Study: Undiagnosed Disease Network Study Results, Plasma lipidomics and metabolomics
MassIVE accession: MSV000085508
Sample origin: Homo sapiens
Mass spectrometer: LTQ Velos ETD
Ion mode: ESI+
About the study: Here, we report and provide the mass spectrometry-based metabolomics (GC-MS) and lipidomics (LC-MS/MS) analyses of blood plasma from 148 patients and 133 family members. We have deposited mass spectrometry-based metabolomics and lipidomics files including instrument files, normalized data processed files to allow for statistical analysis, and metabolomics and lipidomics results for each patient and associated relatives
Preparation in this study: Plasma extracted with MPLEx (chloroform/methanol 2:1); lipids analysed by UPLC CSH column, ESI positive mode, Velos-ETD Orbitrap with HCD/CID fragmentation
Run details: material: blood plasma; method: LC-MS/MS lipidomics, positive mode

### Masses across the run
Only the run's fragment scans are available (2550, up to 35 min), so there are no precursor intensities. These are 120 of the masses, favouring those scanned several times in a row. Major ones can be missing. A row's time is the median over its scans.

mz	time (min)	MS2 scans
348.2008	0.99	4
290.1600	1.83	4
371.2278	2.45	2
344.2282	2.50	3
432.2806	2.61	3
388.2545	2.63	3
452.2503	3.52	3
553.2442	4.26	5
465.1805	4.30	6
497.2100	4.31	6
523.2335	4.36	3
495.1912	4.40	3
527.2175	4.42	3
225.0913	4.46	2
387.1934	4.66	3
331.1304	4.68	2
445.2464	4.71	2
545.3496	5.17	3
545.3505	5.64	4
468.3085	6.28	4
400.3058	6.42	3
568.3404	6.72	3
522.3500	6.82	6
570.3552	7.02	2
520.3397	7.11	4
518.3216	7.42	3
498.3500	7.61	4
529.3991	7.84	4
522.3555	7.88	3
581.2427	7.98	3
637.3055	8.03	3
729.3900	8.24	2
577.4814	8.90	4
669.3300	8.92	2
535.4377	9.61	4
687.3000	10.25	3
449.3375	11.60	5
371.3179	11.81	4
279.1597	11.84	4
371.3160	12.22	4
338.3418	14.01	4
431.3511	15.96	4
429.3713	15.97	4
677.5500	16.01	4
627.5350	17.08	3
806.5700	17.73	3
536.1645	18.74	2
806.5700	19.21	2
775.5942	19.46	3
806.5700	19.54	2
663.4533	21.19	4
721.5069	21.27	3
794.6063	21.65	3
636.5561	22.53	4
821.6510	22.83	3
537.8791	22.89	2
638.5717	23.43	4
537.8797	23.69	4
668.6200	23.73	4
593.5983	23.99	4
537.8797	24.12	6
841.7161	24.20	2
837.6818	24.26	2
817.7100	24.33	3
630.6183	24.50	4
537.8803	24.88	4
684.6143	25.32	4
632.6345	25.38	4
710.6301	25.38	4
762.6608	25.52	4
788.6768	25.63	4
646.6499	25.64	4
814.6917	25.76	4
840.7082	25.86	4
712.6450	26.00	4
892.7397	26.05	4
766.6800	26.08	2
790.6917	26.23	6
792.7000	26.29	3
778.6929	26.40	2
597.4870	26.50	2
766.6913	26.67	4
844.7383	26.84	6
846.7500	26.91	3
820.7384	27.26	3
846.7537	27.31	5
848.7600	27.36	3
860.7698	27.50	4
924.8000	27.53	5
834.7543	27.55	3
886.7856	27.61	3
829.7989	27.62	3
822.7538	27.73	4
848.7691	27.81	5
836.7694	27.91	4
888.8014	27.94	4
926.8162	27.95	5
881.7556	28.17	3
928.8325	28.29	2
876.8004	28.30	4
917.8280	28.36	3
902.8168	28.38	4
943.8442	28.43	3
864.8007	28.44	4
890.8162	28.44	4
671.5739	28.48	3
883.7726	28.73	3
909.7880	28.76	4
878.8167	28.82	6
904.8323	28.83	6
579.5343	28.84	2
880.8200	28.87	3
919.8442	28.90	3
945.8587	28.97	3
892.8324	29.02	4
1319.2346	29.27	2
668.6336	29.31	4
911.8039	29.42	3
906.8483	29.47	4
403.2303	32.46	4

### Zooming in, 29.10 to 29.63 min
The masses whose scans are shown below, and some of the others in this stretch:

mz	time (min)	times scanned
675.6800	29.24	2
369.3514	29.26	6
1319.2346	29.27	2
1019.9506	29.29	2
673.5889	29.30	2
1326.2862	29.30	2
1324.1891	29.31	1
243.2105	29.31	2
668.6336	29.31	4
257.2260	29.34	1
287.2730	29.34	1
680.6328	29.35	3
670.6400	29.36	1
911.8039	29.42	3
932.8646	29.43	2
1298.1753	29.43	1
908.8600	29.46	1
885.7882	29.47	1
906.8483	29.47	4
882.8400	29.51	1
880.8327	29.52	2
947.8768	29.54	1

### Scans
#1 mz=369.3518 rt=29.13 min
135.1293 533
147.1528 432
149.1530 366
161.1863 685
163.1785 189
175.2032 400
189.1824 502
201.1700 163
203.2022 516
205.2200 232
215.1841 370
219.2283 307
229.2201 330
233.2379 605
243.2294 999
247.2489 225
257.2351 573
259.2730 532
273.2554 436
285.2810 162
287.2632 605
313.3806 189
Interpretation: Best ion formula, uncertain: C27H45+. This scan alone may not settle the call. Much of the strong signal is not assigned to this ion.

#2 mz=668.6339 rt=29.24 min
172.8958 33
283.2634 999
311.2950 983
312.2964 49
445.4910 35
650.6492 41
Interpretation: Best ion formula, uncertain: C45H82NO2+.
Peak assignments: m/z 283.2634 C18H35O2+; m/z 311.2950 C20H39O2+
Ranked candidates for C45H78O2 [M+NH4]+: CCCCCC=CCC=CCCCCCCCC(=O)OC1CCC2(C)C(CCC3C2CCC2(C)C(C(C)CCCC(C)C)CCC32)C1: 0.28; CCCCCCC=CCCCCCCCC(=O)OC1CCC2(C)C(=CCC3C2CCC2(C)C(C(C)CCC(CC)C(C)C)CCC32)C1: 0.11; CCCCCCCCCCCCCCCCC(=O)OC1CCC2(C)C(=CCC3C2CCC2(C)C(C(C)C=CC(C)C(C)C)CCC32)C1: 0.06; none of these: 0.55

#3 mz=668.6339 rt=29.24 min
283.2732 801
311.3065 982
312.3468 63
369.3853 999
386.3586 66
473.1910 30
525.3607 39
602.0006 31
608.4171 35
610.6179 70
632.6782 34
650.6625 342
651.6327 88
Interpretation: Best ion formula, uncertain: C45H82NO2+. This scan alone may not settle the call. Much of the strong signal is not assigned to this ion.

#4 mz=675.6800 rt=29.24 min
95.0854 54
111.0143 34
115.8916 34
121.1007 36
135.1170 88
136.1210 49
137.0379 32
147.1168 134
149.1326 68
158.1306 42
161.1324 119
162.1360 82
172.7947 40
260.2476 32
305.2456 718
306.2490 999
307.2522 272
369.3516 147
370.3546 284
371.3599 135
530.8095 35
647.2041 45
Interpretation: By mass alone: 161.1324 C12H17+, 149.1326 C11H17+, 147.1168 C11H15+, 135.1170 C10H15+, 95.0854 C7H11+.

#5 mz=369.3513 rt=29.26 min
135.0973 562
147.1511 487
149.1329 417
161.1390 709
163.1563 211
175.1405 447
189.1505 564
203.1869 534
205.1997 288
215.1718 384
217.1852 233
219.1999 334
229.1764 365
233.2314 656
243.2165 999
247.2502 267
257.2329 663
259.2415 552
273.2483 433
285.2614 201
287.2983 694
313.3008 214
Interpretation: Best ion formula, uncertain: C27H45+. This scan alone may not settle the call. Much of the strong signal is not assigned to this ion.

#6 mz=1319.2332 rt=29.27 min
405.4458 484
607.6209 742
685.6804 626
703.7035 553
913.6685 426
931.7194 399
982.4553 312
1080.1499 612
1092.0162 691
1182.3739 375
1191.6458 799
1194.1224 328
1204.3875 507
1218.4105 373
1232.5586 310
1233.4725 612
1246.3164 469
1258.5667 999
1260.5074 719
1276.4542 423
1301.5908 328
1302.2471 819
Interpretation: Best ion formula, uncertain: C90H160NO4+. Another ion of the same compound would help confirm this.

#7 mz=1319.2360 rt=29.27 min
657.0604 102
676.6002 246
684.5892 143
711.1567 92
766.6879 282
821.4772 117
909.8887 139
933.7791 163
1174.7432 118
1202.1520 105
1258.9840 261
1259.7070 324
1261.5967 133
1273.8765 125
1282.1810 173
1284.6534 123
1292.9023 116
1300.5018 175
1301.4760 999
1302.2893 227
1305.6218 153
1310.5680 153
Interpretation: Best ion formula, uncertain: C90H160NO4+. Another ion of the same compound would help confirm this.

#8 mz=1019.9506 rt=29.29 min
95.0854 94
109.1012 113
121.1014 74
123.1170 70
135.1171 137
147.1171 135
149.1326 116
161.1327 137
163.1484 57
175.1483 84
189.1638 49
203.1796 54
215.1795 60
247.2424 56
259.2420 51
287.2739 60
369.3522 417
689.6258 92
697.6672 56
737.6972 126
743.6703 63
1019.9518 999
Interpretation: Likely formula C72H122O2 ([M+H]+, ion C72H123O2+). This scan alone may not settle the call.
Peak assignments: m/z 95.0854 C7H11+; m/z 109.1012 C8H13+; m/z 121.1014 C9H13+; m/z 123.1170 C9H15+; m/z 135.1171 C10H15+; m/z 147.1171 C11H15+; m/z 149.1326 C11H17+; m/z 161.1327 C12H17+; m/z 163.1484 C12H19+; m/z 175.1483 C13H19+; m/z 189.1638 C14H21+; m/z 203.1796 C15H23+; m/z 215.1795 C16H23+; m/z 247.2424 C18H31+; m/z 259.2420 C19H31+; m/z 287.2739 C21H35+; m/z 369.3522 C27H45+; m/z 689.6258 C48H81O2+; m/z 697.6672 C51H85+; m/z 737.6972 C54H89+; m/z 743.6703 C52H87O2+; m/z 1019.9518 C72H123O2+ (precursor)
Ranked candidates for C72H122O2 [M+H]+: CC(C)CCCC(C)C1CCC2C3CC=C4CC(CCCCCCCCC=CCCCCCCCC(=O)OC5CCC6(C)C(=CCC7C6CCC6(C)C(C(C)CCCC(C)C)CCC76)C5)CCC4(C)C3CCC12C: 0.25; none of these: 0.75

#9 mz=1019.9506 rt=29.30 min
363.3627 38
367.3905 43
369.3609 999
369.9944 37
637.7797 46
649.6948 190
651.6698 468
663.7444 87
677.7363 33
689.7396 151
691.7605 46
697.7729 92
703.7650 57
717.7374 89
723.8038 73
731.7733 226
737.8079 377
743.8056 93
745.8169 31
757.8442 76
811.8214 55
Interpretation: Best ion formula, uncertain: C72H123O2+. This scan alone may not settle the call. Much of the strong signal is not assigned to this ion.

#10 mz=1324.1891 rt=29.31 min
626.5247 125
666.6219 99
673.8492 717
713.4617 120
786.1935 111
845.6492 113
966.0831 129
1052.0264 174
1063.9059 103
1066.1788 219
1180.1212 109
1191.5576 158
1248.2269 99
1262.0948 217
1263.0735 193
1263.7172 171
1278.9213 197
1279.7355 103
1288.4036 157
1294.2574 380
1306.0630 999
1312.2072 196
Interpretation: Best ion formula, uncertain: C90H156NaO4+. Another ion of the same compound would help confirm this.

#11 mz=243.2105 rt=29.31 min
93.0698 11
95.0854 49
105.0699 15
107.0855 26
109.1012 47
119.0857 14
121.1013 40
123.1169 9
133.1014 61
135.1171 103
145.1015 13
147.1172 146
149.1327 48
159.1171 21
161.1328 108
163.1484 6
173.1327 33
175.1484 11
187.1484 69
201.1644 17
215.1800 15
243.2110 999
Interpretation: The ion is C18H27+.
Peak assignments: m/z 93.0698 C7H9+; m/z 95.0854 C7H11+; m/z 105.0699 C8H9+; m/z 107.0855 C8H11+; m/z 109.1012 C8H13+; m/z 119.0857 C9H11+; m/z 121.1013 C9H13+; m/z 123.1169 C9H15+; m/z 133.1014 C10H13+; m/z 135.1171 C10H15+; m/z 145.1015 C11H13+ (C7H14 lost); m/z 147.1172 C11H15+ (C7H12 lost); m/z 149.1327 C11H17+ (C7H10 lost); m/z 159.1171 C12H15+ (C6H12 lost); m/z 161.1328 C12H17+ (C6H10 lost); m/z 163.1484 C12H19+ (C6H8 lost); m/z 173.1327 C13H17+ (C5H10 lost); m/z 175.1484 C13H19+ (C5H8 lost); m/z 187.1484 C14H19+ (C4H8 lost); m/z 201.1644 C15H21+ (C3H6 lost); m/z 215.1800 C16H23+ (C2H4 lost); m/z 243.2110 C18H27+ (precursor)

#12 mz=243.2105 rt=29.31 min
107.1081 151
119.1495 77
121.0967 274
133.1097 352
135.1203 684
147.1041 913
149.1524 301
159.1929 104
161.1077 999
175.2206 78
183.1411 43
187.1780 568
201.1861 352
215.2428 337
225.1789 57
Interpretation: The ion is C18H27+. This scan alone may not settle the call. Much of the strong signal is not assigned to this ion.

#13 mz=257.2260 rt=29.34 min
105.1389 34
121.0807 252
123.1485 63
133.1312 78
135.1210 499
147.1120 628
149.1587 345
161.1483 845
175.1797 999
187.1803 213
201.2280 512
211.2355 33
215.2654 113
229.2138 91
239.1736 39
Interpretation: The ion is C19H29+. This scan alone may not settle the call. Much of the strong signal is not assigned to this ion.

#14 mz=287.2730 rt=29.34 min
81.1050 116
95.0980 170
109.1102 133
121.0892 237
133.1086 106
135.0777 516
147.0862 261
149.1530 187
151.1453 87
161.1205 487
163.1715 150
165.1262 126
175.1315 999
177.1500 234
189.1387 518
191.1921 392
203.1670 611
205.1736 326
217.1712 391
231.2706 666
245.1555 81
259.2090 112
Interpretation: The ion is C21H35+. This scan alone may not settle the call. Much of the strong signal is not assigned to this ion.

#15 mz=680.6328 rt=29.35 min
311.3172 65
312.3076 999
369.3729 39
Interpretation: Best ion formula, uncertain: C46H82NO2+. This scan alone may not settle the call. Much of the strong signal is not assigned to this ion.

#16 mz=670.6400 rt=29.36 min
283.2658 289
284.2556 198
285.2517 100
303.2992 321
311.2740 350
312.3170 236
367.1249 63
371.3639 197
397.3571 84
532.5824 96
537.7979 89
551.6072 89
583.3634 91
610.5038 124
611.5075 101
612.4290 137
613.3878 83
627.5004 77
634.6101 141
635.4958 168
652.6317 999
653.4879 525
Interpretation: Best ion formula, uncertain: C45H82NO2+. The selected precursor is its M+2 isotope peak.

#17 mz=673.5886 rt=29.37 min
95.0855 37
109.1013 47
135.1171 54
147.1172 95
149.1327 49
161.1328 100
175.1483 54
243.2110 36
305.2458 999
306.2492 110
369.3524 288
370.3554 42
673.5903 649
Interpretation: Likely formula C45H78O2 ([M+Na]+, ion C45H78NaO2+).
Peak assignments: m/z 109.1013 C8H13+; m/z 135.1171 C10H15+; m/z 147.1172 C11H15+; m/z 149.1327 C11H17+; m/z 161.1328 C12H17+; m/z 175.1483 C13H19+; m/z 305.2458 C18H34NaO2+; m/z 369.3524 C27H45+; m/z 673.5903 C45H78NaO2+ (precursor)

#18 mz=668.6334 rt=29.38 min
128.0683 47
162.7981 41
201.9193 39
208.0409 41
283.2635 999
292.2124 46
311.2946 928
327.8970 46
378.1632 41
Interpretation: Elutes with scan 17, and the two masses fit one molecule, C45H78O2, as [M+Na]+ there and [M+NH4]+ here. Tentatively the lipid CE 18:1 (C45H78O2, [M+NH4]+).
Peak assignments: m/z 283.2635 C18H35O2+; m/z 311.2946 C20H39O2+

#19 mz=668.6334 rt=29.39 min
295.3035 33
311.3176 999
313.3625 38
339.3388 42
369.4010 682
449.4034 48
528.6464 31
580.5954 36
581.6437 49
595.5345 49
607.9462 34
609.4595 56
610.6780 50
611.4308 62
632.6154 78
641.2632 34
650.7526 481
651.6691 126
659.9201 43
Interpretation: Appears at about the same time as scan 17, and together they fit one molecule, C45H78O2, as [M+Na]+ there and [M+NH4]+ here. The ion is then C45H82NO2+.

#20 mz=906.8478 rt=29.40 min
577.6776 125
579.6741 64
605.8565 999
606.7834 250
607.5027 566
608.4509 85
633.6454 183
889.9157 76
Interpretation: Best ion formula, uncertain: C57H112NO6+. Much of the strong signal is not assigned to this ion.

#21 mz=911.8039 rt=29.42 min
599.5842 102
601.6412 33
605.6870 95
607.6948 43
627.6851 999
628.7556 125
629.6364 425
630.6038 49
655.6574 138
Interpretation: The ion is C57H108NaO6+. This scan alone may not settle the call.

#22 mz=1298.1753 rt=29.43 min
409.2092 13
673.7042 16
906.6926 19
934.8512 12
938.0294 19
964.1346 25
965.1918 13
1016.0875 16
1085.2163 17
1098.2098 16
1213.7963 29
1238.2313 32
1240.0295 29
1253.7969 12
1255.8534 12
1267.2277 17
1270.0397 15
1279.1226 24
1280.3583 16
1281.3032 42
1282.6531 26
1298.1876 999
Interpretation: Best ion formula, uncertain: C90H153O4+. Another ion of the same compound would help confirm this.

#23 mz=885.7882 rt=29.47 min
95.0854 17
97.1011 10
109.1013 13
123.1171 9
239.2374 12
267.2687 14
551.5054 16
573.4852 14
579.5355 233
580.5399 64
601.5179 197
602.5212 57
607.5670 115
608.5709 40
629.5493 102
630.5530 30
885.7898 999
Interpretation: Likely formula C55H106O6 ([M+Na]+, ion C55H106NaO6+).
Peak assignments: m/z 95.0854 C7H11+; m/z 97.1011 C7H13+; m/z 109.1013 C8H13+; m/z 239.2374 C16H31O+; m/z 267.2687 C18H35O+; m/z 551.5054 C35H67O4+; m/z 573.4852 C35H66NaO4+; m/z 601.5179 C37H70NaO4+; m/z 629.5493 C39H74NaO4+; m/z 885.7898 C55H106NaO6+ (precursor)

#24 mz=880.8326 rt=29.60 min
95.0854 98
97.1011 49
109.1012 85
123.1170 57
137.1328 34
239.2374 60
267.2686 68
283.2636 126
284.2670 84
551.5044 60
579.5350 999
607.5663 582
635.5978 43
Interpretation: Elutes with scan 23, and together they fit one molecule, C55H106O6, as [M+Na]+ there and [M+NH4]+ here. Level 3: TG 52:0 | C55H106O6 | [M+NH4]+.
Peak assignments: m/z 95.0854 C7H11+; m/z 97.1011 C7H13+; m/z 109.1012 C8H13+; m/z 123.1170 C9H15+; m/z 239.2374 C16H31O+; m/z 267.2686 C18H35O+; m/z 283.2636 C18H35O2+; m/z 551.5044 C35H67O4+; m/z 579.5350 C37H71O4+; m/z 607.5663 C39H75O4+; m/z 635.5978 C41H79O4+

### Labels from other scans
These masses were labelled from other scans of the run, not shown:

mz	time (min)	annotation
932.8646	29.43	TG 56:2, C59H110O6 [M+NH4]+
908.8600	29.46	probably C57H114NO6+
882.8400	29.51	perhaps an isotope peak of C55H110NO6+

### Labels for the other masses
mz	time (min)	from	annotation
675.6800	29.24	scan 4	unassigned
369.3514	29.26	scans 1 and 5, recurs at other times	tentatively C27H45+ (the spectrum may be mixed) (perhaps background, or a peak's tail)
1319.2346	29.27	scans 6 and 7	tentatively C90H160NO4+
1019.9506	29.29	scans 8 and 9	probably C72H122O2 [M+H]+
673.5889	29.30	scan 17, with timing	probably [M+Na]+ of the molecule that gives 668.6336 (tentatively CE 18:1)
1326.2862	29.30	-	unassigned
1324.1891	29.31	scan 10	tentatively C90H156NaO4+
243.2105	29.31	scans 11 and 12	C18H27+
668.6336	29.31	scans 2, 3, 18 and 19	tentatively CE 18:1, C45H78O2 [M+NH4]+
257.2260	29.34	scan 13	probably C19H29+ (the spectrum may be mixed)
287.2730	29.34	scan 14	probably C21H35+ (the spectrum may be mixed)
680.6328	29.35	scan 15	tentatively C46H82NO2+ (the spectrum may be mixed)
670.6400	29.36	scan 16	perhaps an isotope peak of C45H82NO2+
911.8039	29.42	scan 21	probably C57H108NaO6+
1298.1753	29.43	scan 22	tentatively C90H153O4+
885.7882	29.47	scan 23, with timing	probably [M+Na]+ of the molecule that gives 880.8327 (TG 52:0)
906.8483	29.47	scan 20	tentatively C57H112NO6+ (the spectrum may be mixed)
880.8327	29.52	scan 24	TG 52:0, C55H106O6 [M+NH4]+
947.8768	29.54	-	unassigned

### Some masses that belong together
- At 29.31 min, 2 masses probably come from one molecule, tentatively CE 18:1 (C45H78O2): 668.6336 [M+NH4]+ and 673.5889 [M+Na]+.
- At 29.52 min, 2 masses probably come from one molecule, TG 52:0 (C55H106O6): 880.8327 [M+NH4]+ and 885.7882 [M+Na]+.